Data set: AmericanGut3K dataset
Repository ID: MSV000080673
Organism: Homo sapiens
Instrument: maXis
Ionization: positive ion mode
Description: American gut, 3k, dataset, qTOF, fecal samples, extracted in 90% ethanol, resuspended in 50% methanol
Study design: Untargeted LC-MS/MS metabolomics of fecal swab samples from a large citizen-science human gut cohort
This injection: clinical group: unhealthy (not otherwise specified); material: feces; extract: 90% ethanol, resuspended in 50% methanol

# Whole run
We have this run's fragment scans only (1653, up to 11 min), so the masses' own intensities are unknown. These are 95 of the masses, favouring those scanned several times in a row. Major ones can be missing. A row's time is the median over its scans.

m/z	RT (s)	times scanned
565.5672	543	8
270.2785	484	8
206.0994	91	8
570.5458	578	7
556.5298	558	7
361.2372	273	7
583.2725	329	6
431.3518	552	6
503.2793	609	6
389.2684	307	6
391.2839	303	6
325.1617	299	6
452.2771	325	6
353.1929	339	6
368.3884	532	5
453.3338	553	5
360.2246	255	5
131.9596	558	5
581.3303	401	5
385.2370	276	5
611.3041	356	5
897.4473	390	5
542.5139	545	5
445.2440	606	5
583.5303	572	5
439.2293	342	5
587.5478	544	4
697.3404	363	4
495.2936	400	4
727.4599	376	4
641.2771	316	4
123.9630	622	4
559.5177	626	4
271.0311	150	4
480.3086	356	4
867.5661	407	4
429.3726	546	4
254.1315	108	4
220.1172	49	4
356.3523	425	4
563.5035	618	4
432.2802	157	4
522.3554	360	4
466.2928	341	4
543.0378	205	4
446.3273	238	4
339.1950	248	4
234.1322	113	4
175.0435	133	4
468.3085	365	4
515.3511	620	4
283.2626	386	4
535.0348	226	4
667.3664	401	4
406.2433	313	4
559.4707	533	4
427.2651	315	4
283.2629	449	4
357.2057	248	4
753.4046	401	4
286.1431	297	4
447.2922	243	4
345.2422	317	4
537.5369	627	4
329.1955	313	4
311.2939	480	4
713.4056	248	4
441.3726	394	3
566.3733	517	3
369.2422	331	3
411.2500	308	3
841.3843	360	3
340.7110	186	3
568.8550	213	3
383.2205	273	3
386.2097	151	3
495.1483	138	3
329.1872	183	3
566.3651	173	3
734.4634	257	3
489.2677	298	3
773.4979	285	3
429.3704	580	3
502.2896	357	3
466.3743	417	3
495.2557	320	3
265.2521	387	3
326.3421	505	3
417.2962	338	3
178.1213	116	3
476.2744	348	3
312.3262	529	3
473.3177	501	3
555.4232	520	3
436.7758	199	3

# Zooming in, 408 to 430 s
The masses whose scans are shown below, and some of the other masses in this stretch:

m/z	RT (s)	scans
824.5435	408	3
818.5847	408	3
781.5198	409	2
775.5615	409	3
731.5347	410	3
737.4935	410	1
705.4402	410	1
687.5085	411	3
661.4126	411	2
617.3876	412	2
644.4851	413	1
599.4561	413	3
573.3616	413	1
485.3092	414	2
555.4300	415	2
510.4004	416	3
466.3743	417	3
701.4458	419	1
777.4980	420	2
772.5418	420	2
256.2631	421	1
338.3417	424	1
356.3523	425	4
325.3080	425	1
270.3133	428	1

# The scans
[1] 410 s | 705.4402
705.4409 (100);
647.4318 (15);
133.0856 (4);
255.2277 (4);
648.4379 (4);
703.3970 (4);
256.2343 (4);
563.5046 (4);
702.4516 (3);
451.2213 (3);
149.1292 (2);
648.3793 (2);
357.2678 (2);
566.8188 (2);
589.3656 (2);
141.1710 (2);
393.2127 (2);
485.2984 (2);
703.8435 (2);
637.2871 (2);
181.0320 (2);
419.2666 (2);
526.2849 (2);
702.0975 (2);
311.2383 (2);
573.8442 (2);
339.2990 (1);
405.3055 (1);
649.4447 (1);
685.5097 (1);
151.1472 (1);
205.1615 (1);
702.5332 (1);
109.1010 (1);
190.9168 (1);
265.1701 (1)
Tentative composition C36H65O13+. A better scan would help confirm this.

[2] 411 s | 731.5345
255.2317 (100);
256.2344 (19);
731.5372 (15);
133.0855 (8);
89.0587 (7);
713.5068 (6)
Tentative composition C37H77O13+. What was isolated is the M+2 isotope of that ion.

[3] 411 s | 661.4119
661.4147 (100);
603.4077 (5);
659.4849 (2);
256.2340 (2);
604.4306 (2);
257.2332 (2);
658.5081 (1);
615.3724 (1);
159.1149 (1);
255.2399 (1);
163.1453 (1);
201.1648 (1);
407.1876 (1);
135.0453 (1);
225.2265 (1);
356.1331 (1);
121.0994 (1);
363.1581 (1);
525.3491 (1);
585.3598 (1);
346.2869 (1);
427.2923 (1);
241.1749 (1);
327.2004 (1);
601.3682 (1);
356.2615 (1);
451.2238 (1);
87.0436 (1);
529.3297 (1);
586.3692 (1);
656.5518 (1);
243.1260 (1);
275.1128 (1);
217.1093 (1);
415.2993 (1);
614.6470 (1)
Composition C32H62NaO12+; not identified further. A better scan would help confirm this.

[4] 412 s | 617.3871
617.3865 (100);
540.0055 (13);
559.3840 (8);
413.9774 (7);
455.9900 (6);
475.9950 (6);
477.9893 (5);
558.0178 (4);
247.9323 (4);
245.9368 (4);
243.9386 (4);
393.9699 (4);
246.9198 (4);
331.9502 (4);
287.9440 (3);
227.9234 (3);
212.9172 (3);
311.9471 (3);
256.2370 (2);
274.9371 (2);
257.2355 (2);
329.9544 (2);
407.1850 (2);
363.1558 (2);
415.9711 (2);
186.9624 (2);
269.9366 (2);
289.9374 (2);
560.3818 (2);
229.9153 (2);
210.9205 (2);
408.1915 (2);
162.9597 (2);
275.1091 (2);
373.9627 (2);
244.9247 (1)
Tentative composition C30H58NaO11+. A better scan would help confirm this.

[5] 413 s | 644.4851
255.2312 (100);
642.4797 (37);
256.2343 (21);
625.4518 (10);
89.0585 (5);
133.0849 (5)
Tentative composition C34H71KNO7+. This ion alone may not settle the call.
Peaks: 255.2312 C16H31O2+

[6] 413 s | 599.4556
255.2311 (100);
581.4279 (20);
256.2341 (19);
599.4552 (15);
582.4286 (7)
Tentative composition C40H59N2O2+. The call may need more than this one scan.
Peaks: 255.2311 C16H31O2+; 599.4552 C40H59N2O2+ (precursor)

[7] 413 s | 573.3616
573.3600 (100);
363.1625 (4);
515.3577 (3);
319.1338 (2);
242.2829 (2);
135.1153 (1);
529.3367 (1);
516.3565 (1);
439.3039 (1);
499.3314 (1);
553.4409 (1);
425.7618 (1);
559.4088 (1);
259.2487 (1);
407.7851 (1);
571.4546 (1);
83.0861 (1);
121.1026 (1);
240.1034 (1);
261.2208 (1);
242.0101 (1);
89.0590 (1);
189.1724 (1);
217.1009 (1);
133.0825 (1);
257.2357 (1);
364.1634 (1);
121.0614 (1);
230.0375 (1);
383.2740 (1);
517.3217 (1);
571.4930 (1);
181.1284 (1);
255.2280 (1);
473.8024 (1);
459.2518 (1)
Composition C28H54NaO10+; not identified further. A better scan would help confirm this.

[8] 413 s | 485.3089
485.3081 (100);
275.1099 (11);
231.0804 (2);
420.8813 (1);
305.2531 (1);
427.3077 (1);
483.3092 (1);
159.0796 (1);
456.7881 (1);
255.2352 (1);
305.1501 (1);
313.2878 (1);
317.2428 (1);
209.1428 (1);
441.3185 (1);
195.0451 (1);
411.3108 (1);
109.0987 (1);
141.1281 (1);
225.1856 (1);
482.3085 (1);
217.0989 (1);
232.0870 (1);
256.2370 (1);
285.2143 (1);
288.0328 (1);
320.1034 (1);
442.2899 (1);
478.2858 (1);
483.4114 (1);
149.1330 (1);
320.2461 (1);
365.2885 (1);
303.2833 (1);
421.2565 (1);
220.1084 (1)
Ion C24H46NaO8+, likely [M+Na]+ of C24H46O8; structure open. A better scan would help confirm this.
Ranked candidates for C24H46O8 [M+Na]+: CCCCCCCCCCCCCC(=O)OCCOCCOCCOCCOCC(=O)O (in silico) (17%); not listed (83%)
Peaks: 141.1281 C9H17O+; 149.1330 C11H17+; 159.0796 C11H11O+; 225.1856 C14H25O2+; 313.2878 C23H37+; 317.2428 C19H34NaO2+; 365.2885 C19H41O6+; 411.3108 C24H43O5+; 441.3185 C23H46NaO6+ loss of CO2; 485.3081 C24H46NaO8+ (precursor)

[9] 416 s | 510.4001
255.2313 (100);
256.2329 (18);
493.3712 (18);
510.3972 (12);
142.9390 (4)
Tentatively CCCCCCCCCCCCCC(=O)OCCOCCOCCOCCOCCOCCO or a related isomer (C26H52O8, [M+NH4]+). Class: Fatty Acyls.
Peaks: 255.2313 C16H31O2+; 493.3712 C26H53O8+ loss of NH3; 510.3972 C26H56NO8+ (precursor)

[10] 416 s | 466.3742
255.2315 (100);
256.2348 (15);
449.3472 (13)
Tentatively CCCCCCCCCCCCCC(=O)OCCOCCOCCOCCOCCO or a related isomer (C24H48O7, [M+NH4]+). Class: Fatty Acyls.
Peaks: 255.2315 C16H31O2+; 449.3472 C24H49O7+ loss of NH3

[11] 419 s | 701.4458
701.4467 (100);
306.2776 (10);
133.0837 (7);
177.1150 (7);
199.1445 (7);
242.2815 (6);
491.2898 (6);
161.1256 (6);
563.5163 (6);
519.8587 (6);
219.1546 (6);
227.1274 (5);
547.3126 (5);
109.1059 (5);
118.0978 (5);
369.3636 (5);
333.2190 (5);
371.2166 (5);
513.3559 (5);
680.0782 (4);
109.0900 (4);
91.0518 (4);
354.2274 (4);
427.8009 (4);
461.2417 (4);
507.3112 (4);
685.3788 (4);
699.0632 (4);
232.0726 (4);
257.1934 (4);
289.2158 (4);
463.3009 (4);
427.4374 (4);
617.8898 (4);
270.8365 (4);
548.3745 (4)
Tentative composition C35H66NaO12+. This ion alone may not settle the call.

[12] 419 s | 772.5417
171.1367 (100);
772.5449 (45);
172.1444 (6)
Tentatively CCCCCCCC(=O)OCCOCCOCCOCCOCCOCCOCCOCCOCCOCCOCCOC(=O)CCCCCCC or a related isomer (C38H74O14, [M+NH4]+). A better scan would help confirm this.
Ranked candidates for C38H74O14 [M+NH4]+: CCCCCCCC(=O)OCCOCCOCCOCCOCCOCCOCCOCCOCCOCCOCCOC(=O)CCCCCCC (23%); CCCCCCCCCC(=O)OCCOCCOCCOCCOCCOCCOCCOCCOCCOCCOCCOC(=O)CCCCC (19%); CCCCCCCC(=O)OCCOCCOCCOCCOCCOCCOCCOCCOCCOCCOCCOC(=O)C(CC)CCCC (11%); CCCCC(CC)C(=O)OCCOCCOCCOCCOCCOCCOCCOCCOCCOCCOCCOC(=O)C(CC)CCCC (4%); not listed (43%)
Peaks: 171.1367 C10H19O2+; 772.5449 C38H78NO14+ (precursor)

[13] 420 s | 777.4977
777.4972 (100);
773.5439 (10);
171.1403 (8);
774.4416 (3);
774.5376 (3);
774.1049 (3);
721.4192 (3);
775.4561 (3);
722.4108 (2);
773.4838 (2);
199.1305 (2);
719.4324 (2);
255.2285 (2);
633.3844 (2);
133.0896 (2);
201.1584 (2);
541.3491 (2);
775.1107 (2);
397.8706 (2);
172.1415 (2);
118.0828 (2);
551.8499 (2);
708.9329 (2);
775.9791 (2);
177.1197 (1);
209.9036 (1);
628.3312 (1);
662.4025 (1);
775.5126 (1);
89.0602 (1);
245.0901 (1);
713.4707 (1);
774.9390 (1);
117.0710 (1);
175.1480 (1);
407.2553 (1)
Elutes with scan 12, and together they fit one molecule, C38H74O14, as [M+NH4]+ there and [M+Na]+ here. That would make the ion C38H74NaO14+.

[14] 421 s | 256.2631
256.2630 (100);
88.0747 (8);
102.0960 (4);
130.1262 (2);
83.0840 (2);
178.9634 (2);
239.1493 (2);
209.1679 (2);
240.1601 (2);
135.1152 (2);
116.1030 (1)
Ion C16H34NO+, likely [M+H]+ of C16H33NO; structure open.

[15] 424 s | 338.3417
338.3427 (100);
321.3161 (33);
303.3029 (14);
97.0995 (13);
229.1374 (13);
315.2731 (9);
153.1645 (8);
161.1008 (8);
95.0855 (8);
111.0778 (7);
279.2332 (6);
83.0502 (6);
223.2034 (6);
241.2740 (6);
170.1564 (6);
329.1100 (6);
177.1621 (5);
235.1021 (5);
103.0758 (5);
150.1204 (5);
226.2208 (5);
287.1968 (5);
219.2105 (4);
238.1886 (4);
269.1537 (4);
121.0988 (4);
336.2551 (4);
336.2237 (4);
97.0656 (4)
Tentatively the lipid FA 22:1 amide (C22H43NO, [M+H]+).

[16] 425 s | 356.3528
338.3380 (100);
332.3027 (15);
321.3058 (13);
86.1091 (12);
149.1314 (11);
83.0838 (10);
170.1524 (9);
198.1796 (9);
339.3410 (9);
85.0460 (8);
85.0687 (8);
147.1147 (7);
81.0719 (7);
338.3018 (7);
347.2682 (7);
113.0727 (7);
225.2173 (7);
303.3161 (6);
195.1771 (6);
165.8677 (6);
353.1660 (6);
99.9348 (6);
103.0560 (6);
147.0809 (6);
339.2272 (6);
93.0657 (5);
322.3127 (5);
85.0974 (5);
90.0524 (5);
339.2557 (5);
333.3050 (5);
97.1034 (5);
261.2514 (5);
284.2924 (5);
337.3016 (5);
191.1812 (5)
Ion C22H46NO2+, likely [M+H]+ of C22H45NO2; structure open.
Peaks: 83.0838 C6H11+; 149.1314 C11H17+; 170.1524 C10H20NO+; 284.2924 C18H38NO+ loss of C4H8O; 338.3380 C22H44NO+ loss of H2O

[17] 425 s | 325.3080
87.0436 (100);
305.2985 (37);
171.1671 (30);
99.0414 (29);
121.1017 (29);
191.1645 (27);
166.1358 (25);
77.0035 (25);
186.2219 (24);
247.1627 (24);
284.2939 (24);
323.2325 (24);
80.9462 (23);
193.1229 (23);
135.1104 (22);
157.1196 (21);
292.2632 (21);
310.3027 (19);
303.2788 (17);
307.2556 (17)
Tentative composition C21H41O2+. A better scan would help confirm this. Some main peaks are unassigned, so the spectrum may be mixed.

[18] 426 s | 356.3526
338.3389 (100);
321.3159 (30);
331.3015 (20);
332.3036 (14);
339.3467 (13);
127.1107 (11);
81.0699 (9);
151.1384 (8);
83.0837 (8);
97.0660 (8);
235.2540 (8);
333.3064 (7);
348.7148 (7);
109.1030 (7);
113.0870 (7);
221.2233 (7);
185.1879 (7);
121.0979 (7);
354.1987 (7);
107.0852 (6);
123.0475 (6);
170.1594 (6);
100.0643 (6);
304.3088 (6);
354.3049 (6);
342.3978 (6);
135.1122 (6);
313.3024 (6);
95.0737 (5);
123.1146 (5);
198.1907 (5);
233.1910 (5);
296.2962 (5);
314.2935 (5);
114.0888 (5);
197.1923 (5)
Composition C22H46NO2+; not identified further.
Peaks: 81.0699 C6H9+; 107.0852 C8H11+; 127.1107 C8H15O+; 185.1879 C12H25O+; 321.3159 C22H41O+ loss of H2O + NH3; 338.3389 C22H44NO+ loss of H2O

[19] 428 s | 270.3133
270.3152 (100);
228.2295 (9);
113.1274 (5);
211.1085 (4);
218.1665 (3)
Composition C18H40N+; not identified further. A better scan would help confirm this.

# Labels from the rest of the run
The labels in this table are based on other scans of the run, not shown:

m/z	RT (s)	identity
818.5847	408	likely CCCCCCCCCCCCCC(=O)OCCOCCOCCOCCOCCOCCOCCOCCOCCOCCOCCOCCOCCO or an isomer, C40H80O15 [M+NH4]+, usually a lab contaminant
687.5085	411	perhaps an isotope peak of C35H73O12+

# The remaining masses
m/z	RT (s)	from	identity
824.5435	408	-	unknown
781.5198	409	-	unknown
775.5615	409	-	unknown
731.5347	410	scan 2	perhaps an isotope peak of C37H77O13+
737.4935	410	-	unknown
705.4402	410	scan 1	tentatively C36H65O13+
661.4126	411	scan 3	probably C32H62NaO12+
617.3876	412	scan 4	tentatively C30H58NaO11+
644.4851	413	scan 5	tentatively C34H71KNO7+
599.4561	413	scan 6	tentatively C40H59N2O2+
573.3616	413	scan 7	probably C28H54NaO10+
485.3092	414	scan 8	probably C24H46O8 [M+Na]+
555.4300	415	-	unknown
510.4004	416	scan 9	tentatively CCCCCCCCCCCCCC(=O)OCCOCCOCCOCCOCCOCCO or an isomer, C26H52O8 [M+NH4]+, usually a lab contaminant
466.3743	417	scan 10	tentatively CCCCCCCCCCCCCC(=O)OCCOCCOCCOCCOCCO or an isomer, C24H48O7 [M+NH4]+, usually a lab contaminant
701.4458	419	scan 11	tentatively C35H66NaO12+
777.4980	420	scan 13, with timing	probably [M+Na]+ of the molecule that gives 772.5418 (C38H74O14), usually a lab contaminant
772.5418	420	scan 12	tentatively CCCCCCCC(=O)OCCOCCOCCOCCOCCOCCOCCOCCOCCOCCOCCOC(=O)CCCCCCC or an isomer, C38H74O14 [M+NH4]+, usually a lab contaminant
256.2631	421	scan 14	probably C16H33NO [M+H]+
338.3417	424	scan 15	tentatively FA 22:1 amide, C22H43NO [M+H]+, usually a lab contaminant
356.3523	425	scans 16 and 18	probably C22H45NO2 [M+H]+
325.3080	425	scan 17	tentatively C21H41O2+ (the spectrum may be mixed)
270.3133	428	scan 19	probably C18H40N+

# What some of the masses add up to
- At 420 s, 2 masses probably come from one molecule, tentatively CCCCCCCC(=O)OCCOCCOCCOCCOCCOCCOCCOCCOCCOCCOCCOC(=O)CCCCCCC or an isomer (C38H74O14), usually a lab contaminant: 772.5418 [M+NH4]+ and 777.4980 [M+Na]+.